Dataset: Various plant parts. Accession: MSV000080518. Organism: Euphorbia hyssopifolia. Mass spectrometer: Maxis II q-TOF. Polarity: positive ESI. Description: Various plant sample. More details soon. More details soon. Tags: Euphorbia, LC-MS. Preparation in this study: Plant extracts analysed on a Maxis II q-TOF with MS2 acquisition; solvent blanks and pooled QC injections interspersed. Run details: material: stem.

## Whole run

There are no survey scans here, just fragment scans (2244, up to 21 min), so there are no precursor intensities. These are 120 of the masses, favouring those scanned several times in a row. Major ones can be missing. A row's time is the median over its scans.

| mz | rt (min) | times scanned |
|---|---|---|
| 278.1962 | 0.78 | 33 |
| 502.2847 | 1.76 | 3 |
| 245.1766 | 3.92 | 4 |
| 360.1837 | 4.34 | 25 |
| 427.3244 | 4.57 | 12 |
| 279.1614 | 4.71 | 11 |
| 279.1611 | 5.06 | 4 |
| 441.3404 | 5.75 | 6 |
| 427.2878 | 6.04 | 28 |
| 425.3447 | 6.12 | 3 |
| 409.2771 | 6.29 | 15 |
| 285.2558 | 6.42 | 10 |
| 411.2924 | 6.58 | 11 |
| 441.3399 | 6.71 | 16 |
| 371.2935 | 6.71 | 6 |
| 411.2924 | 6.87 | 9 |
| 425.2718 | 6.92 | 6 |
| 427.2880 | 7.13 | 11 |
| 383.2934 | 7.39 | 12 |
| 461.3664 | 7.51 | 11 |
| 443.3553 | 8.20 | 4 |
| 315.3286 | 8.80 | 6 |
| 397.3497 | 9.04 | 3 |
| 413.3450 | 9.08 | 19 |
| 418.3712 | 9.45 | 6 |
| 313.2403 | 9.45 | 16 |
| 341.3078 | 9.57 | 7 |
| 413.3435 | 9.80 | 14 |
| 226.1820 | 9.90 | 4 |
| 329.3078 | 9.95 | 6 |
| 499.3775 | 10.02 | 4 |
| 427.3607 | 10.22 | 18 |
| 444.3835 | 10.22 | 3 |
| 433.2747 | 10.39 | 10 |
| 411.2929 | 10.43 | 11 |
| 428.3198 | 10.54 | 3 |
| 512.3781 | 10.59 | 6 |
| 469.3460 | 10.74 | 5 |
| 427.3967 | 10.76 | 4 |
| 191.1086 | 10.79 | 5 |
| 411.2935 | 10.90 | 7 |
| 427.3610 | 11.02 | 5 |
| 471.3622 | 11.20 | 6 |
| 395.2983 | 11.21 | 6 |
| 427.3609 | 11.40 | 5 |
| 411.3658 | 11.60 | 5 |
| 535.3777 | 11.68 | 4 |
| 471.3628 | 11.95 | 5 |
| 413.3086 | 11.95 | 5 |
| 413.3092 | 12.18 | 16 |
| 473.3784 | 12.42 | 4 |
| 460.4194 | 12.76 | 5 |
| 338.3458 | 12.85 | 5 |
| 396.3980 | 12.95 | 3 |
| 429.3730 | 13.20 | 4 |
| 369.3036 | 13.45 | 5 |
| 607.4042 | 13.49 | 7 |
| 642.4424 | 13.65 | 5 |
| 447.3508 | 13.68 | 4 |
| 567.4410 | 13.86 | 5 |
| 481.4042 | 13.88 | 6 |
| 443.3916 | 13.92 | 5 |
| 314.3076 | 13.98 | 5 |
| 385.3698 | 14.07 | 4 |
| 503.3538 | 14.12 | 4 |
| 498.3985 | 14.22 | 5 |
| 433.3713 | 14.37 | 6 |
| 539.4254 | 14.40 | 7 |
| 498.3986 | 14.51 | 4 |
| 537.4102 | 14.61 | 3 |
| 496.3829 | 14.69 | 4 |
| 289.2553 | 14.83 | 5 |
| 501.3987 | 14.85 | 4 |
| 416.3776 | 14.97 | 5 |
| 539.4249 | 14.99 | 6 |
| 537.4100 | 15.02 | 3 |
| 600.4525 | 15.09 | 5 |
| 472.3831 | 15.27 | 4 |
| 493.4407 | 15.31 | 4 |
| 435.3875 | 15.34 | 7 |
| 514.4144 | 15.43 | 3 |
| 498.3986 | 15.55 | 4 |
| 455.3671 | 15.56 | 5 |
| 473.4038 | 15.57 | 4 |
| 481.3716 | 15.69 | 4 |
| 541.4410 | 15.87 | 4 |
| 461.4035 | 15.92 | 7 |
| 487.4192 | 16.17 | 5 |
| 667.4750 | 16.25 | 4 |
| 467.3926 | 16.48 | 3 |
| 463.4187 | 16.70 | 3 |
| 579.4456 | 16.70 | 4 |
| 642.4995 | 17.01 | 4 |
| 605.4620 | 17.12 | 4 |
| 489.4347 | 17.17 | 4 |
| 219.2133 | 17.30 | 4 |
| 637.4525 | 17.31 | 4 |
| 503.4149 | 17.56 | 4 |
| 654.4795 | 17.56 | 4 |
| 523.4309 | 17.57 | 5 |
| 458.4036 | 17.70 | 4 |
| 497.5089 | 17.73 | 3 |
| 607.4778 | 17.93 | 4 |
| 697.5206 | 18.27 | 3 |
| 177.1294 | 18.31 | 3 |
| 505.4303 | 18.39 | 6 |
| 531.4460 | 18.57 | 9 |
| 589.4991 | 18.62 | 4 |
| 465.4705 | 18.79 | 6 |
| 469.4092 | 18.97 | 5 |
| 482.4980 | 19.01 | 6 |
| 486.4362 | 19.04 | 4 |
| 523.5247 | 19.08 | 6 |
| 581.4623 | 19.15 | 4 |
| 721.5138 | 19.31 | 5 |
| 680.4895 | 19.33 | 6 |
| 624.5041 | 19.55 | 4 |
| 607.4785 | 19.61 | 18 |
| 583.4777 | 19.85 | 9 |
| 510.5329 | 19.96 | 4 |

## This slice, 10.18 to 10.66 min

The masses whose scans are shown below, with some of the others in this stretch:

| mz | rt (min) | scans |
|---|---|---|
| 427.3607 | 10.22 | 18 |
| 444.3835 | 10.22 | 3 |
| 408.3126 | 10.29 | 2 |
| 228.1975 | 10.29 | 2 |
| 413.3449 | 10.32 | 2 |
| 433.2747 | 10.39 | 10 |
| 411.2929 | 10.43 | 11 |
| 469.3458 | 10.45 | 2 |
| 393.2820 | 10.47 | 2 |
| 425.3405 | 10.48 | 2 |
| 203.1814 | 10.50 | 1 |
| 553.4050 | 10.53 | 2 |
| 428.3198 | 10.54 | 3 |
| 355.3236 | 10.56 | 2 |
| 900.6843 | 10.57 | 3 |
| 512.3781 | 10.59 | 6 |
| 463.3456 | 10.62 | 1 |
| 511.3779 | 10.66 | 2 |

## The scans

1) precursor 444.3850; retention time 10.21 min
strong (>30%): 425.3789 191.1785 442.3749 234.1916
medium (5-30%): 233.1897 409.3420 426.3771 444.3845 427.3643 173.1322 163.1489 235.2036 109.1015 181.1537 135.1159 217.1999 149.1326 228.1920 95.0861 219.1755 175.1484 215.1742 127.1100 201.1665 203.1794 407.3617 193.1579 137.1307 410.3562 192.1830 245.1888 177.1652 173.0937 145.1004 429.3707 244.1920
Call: Ion formula probably C29H50NO2+. The call may need more than this one scan.

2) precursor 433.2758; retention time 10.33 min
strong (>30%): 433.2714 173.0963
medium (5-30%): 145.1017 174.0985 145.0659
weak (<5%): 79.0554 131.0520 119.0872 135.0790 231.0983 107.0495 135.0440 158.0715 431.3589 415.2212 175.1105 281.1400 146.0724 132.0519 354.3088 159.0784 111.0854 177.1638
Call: Ion formula C27H38NaO3+; adduct and structure open. Class: Prenol lipids. Another ion of the same compound would help confirm this.
Peaks:
  433.2714 = C27H38NaO3+ (precursor)
  173.0963 = C12H13O+
  145.1017 = C11H13+
  145.0659 = C10H9O+
  135.0790 = C7H12NaO+
  135.0440 = C8H7O2+
  107.0495 = C7H7O+

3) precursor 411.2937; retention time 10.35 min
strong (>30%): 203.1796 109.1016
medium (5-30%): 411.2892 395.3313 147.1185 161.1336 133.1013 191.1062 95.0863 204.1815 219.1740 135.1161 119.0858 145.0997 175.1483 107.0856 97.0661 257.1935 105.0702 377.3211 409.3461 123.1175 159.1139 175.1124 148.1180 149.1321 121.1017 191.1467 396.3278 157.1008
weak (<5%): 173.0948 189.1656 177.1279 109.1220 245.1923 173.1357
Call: Ion formula C27H39O3+; adduct and structure open. Class: Prenol lipids.
Peaks:
  411.2892 = C27H39O3+ (precursor)
  219.1740 = C15H23O+
  203.1796 = C15H23+
  191.1062 = C12H15O2+
  177.1279 = C12H17O+
  175.1483 = C13H19+
  175.1124 = C12H15O+
  161.1336 = C12H17+
  157.1008 = C12H13+
  135.1161 = C10H15+
  133.1013 = C10H13+
  123.1175 = C9H15+
  119.0858 = C9H11+
  109.1016 = C8H13+
  107.0856 = C8H11+
  105.0702 = C8H9+
  95.0863 = C7H11+

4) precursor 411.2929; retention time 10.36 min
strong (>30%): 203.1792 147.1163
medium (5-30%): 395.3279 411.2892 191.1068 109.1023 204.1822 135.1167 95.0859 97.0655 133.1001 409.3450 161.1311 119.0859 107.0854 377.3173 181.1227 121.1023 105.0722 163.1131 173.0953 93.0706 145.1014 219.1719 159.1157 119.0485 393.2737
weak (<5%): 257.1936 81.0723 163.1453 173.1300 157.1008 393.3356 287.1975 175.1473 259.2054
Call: Ion formula C27H39O3+; adduct and structure open. Class: Prenol lipids.
Peaks:
  411.2892 = C27H39O3+ (precursor)
  203.1792 = C15H23+
  191.1068 = C12H15O2+
  181.1227 = C11H17O2+
  157.1008 = C12H13+
  145.1014 = C11H13+
  135.1167 = C10H15+
  119.0859 = C9H11+
  119.0485 = C8H7O+
  107.0854 = C8H11+
  97.0655 = C6H9O+
  95.0859 = C7H11+
  93.0706 = C7H9+

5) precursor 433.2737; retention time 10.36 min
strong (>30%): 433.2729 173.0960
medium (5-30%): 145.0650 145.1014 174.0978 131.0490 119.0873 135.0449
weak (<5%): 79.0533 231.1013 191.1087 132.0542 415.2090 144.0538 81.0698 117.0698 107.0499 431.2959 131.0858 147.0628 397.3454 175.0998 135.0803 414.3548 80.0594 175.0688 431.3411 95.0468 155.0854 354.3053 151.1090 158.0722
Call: Ion formula probably C27H38NaO3+.
Peaks:
  433.2729 = C27H38NaO3+ (precursor)
  231.1013 = C14H15O3+
  173.0960 = C12H13O+
  145.1014 = C11H13+
  145.0650 = C10H9O+
  135.0449 = C8H7O2+
  131.0490 = C9H7O+
  117.0698 = C9H9+
  107.0499 = C7H7O+
  81.0698 = C6H9+
  79.0533 = C6H7+

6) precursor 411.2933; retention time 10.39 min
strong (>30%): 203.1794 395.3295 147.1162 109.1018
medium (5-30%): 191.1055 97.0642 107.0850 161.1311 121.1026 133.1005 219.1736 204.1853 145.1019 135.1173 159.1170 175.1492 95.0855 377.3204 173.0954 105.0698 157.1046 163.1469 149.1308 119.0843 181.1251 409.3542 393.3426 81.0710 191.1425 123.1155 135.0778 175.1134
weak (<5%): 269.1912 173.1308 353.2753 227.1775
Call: Ion formula C27H39O3+; adduct and structure open. Class: Prenol lipids.
Peaks:
  269.1912 = C19H25O+
  219.1736 = C15H23O+
  203.1794 = C15H23+
  191.1425 = C13H19O+
  175.1492 = C13H19+
  173.0954 = C12H13O+
  159.1170 = C12H15+
  145.1019 = C11H13+
  135.1173 = C10H15+
  133.1005 = C10H13+
  109.1018 = C8H13+
  107.0850 = C8H11+
  105.0698 = C8H9+
  97.0642 = C6H9O+
  95.0855 = C7H11+
  81.0710 = C6H9+

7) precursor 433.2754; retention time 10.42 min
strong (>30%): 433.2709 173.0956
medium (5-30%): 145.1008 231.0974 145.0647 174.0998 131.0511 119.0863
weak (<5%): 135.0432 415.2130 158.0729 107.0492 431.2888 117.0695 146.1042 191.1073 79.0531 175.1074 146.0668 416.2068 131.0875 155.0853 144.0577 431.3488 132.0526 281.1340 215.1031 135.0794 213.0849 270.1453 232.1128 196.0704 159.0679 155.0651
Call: Ion formula C27H38NaO3+; adduct and structure open. Class: Prenol lipids. Another ion of the same compound would help confirm this.
Peaks:
  433.2709 = C27H38NaO3+ (precursor)
  191.1073 = C12H15O2+
  173.0956 = C12H13O+
  145.1008 = C11H13+
  145.0647 = C10H9O+
  119.0863 = C9H11+
  117.0695 = C9H9+
  107.0492 = C7H7O+

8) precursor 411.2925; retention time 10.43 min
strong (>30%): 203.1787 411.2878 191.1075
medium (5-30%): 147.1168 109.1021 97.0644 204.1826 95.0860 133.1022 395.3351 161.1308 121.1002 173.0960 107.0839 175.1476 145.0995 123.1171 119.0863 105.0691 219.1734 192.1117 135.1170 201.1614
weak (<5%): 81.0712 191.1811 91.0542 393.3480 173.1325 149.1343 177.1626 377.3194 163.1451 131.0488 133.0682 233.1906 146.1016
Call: Ion formula C27H39O3+; adduct and structure open. Class: Prenol lipids.
Peaks:
  411.2878 = C27H39O3+ (precursor)
  203.1787 = C15H23+
  191.1075 = C12H15O2+
  175.1476 = C13H19+
  173.1325 = C13H17+
  173.0960 = C12H13O+
  135.1170 = C10H15+
  133.1022 = C10H13+
  123.1171 = C9H15+
  119.0863 = C9H11+
  109.1021 = C8H13+
  105.0691 = C8H9+
  97.0644 = C6H9O+
  95.0860 = C7H11+
  91.0542 = C7H7+

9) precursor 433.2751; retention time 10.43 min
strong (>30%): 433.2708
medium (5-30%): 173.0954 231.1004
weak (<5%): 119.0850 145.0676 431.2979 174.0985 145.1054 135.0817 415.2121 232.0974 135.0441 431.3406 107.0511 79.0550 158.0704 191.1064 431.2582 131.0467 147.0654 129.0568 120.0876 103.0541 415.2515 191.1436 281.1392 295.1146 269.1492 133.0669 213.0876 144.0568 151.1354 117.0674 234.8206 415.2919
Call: Ion formula C27H38NaO3+; adduct and structure open. Class: Prenol lipids. Another ion of the same compound would help confirm this.
Peaks:
  433.2708 = C27H38NaO3+ (precursor)
  231.1004 = C12H16NaO3+
  191.1436 = C13H19O+
  191.1064 = C12H15O2+
  173.0954 = C12H13O+
  135.0441 = C8H7O2+
  131.0467 = C7H8NaO+
  119.0850 = C9H11+
  103.0541 = C8H7+
  79.0550 = C6H7+

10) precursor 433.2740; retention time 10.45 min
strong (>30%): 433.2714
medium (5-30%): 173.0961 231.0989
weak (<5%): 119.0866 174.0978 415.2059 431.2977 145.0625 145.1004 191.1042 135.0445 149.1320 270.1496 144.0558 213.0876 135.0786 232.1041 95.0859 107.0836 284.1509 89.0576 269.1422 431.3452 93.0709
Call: Ion formula C27H38NaO3+; adduct and structure open. Class: Prenol lipids. Another ion of the same compound would help confirm this.
Peaks:
  433.2714 = C27H38NaO3+ (precursor)
  231.0989 = C12H16NaO3+
  191.1042 = C10H16NaO2+
  173.0961 = C12H13O+
  145.0625 = C8H10NaO+
  135.0786 = C7H12NaO+
  135.0445 = C8H7O2+
  119.0866 = C9H11+
  95.0859 = C7H11+
  93.0709 = C7H9+

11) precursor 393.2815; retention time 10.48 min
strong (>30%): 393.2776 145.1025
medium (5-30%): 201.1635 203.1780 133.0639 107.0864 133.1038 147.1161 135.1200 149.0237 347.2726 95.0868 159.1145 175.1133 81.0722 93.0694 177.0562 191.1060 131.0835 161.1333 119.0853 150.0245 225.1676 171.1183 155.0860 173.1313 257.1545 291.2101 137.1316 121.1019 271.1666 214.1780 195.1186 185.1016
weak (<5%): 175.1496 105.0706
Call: Ion formula C27H37O2+; adduct and structure open. Another ion of the same compound would help confirm this.

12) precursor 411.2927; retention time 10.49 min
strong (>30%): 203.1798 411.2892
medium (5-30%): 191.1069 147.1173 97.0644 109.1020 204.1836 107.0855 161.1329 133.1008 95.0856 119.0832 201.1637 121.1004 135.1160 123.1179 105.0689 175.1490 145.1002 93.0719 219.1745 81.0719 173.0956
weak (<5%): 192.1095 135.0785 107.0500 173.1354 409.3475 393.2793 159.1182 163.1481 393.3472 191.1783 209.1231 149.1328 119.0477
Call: Ion formula C27H39O3+; adduct and structure open. Class: Prenol lipids.
Peaks:
  411.2892 = C27H39O3+ (precursor)
  219.1745 = C15H23O+
  203.1798 = C15H23+
  201.1637 = C15H21+
  191.1069 = C12H15O2+
  175.1490 = C13H19+
  173.0956 = C12H13O+
  161.1329 = C12H17+
  133.1008 = C10H13+
  123.1179 = C9H15+
  109.1020 = C8H13+
  107.0855 = C8H11+
  107.0500 = C7H7O+
  97.0644 = C6H9O+
  95.0856 = C7H11+

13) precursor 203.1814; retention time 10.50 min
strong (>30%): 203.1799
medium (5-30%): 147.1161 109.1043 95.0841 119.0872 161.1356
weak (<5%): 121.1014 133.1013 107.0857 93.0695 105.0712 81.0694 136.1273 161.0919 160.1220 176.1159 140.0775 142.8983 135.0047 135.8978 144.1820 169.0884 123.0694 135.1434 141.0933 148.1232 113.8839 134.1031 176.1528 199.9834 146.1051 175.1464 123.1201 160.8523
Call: Ion formula C15H23+; adduct and structure open. Possibly formed in the source.

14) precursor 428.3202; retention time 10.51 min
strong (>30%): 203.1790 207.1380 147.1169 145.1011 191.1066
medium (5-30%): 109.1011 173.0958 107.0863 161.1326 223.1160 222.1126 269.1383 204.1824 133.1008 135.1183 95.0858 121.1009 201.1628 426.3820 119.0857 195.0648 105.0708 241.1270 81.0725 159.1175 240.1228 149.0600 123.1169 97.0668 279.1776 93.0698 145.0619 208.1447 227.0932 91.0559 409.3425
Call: Ion C27H42NO3+, likely [M+NH4]+ of C27H38O3; structure open.
Peaks:
  222.1126 = C12H16NO3+
  207.1380 = C13H19O2+
  203.1790 = C15H23+
  191.1066 = C12H15O2+
  173.0958 = C12H13O+
  161.1326 = C12H17+
  159.1175 = C12H15+
  149.0600 = C9H9O2+
  145.1011 = C11H13+
  133.1008 = C10H13+
  123.1169 = C9H15+
  119.0857 = C9H11+
  109.1011 = C8H13+
  107.0863 = C8H11+
  105.0708 = C8H9+
  95.0858 = C7H11+
  93.0698 = C7H9+

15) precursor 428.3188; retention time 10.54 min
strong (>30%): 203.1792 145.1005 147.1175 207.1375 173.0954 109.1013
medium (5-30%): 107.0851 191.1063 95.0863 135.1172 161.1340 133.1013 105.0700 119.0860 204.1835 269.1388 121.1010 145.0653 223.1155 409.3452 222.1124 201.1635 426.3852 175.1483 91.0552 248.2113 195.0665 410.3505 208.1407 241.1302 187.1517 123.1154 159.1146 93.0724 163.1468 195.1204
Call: Ion C27H42NO3+, likely [M+NH4]+ of C27H38O3; structure open.
Peaks:
  222.1124 = C12H16NO3+
  207.1375 = C13H19O2+
  203.1792 = C15H23+
  201.1635 = C15H21+
  191.1063 = C12H15O2+
  175.1483 = C13H19+
  173.0954 = C12H13O+
  145.1005 = C11H13+
  145.0653 = C10H9O+
  135.1172 = C10H15+
  133.1013 = C10H13+
  119.0860 = C9H11+
  109.1013 = C8H13+
  107.0851 = C8H11+
  105.0700 = C8H9+
  95.0863 = C7H11+
  91.0552 = C7H7+

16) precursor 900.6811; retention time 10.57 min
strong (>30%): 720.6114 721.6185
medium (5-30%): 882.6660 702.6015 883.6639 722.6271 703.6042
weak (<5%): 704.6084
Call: Losses from the precursor: H2O to 882.6660, C6H12O6 to 720.6114.

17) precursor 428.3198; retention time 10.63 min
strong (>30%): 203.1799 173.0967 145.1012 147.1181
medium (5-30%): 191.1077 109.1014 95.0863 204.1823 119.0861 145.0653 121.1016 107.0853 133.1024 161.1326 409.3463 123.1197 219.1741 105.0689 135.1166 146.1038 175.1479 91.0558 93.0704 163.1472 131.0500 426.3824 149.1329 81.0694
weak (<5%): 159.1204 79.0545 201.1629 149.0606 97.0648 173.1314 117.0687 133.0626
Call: Ion C27H42NO3+, likely [M+NH4]+ of C27H38O3; structure open.
Peaks:
  219.1741 = C15H23O+
  203.1799 = C15H23+
  191.1077 = C12H15O2+
  175.1479 = C13H19+
  173.0967 = C12H13O+
  161.1326 = C12H17+
  149.0606 = C9H9O2+
  145.1012 = C11H13+
  145.0653 = C10H9O+
  135.1166 = C10H15+
  131.0500 = C9H7O+
  119.0861 = C9H11+
  109.1014 = C8H13+
  107.0853 = C8H11+
  97.0648 = C6H9O+
  95.0863 = C7H11+
  93.0704 = C7H9+
  81.0694 = C6H9+
  79.0545 = C6H7+

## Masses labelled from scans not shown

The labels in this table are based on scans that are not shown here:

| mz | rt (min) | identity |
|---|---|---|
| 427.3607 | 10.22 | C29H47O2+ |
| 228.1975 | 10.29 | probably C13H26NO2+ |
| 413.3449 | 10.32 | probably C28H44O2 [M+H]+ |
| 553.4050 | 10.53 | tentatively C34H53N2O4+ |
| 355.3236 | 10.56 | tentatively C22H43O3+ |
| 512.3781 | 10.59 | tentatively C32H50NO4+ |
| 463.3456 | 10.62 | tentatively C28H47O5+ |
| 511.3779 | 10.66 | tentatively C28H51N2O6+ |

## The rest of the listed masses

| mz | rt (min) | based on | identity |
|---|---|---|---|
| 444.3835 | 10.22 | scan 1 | tentatively C29H50NO2+ |
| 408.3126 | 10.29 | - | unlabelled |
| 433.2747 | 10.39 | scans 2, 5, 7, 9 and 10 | probably C27H38NaO3+ |
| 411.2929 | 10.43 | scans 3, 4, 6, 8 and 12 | C27H39O3+ |
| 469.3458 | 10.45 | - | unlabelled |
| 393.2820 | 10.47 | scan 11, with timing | probably [M+H-H2O]+ of the molecule that gives 428.3198 (C27H38O3) |
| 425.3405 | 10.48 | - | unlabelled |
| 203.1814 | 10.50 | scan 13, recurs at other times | probably C15H23+ (perhaps background, or a peak's tail) |
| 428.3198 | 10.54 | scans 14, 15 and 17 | probably C27H38O3 [M+NH4]+ |
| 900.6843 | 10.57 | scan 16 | unlabelled |

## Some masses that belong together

- At 10.54 min, 2 masses probably come from one molecule, C27H38O3: 428.3198 [M+NH4]+ and 393.2820 [M+H-H2O]+.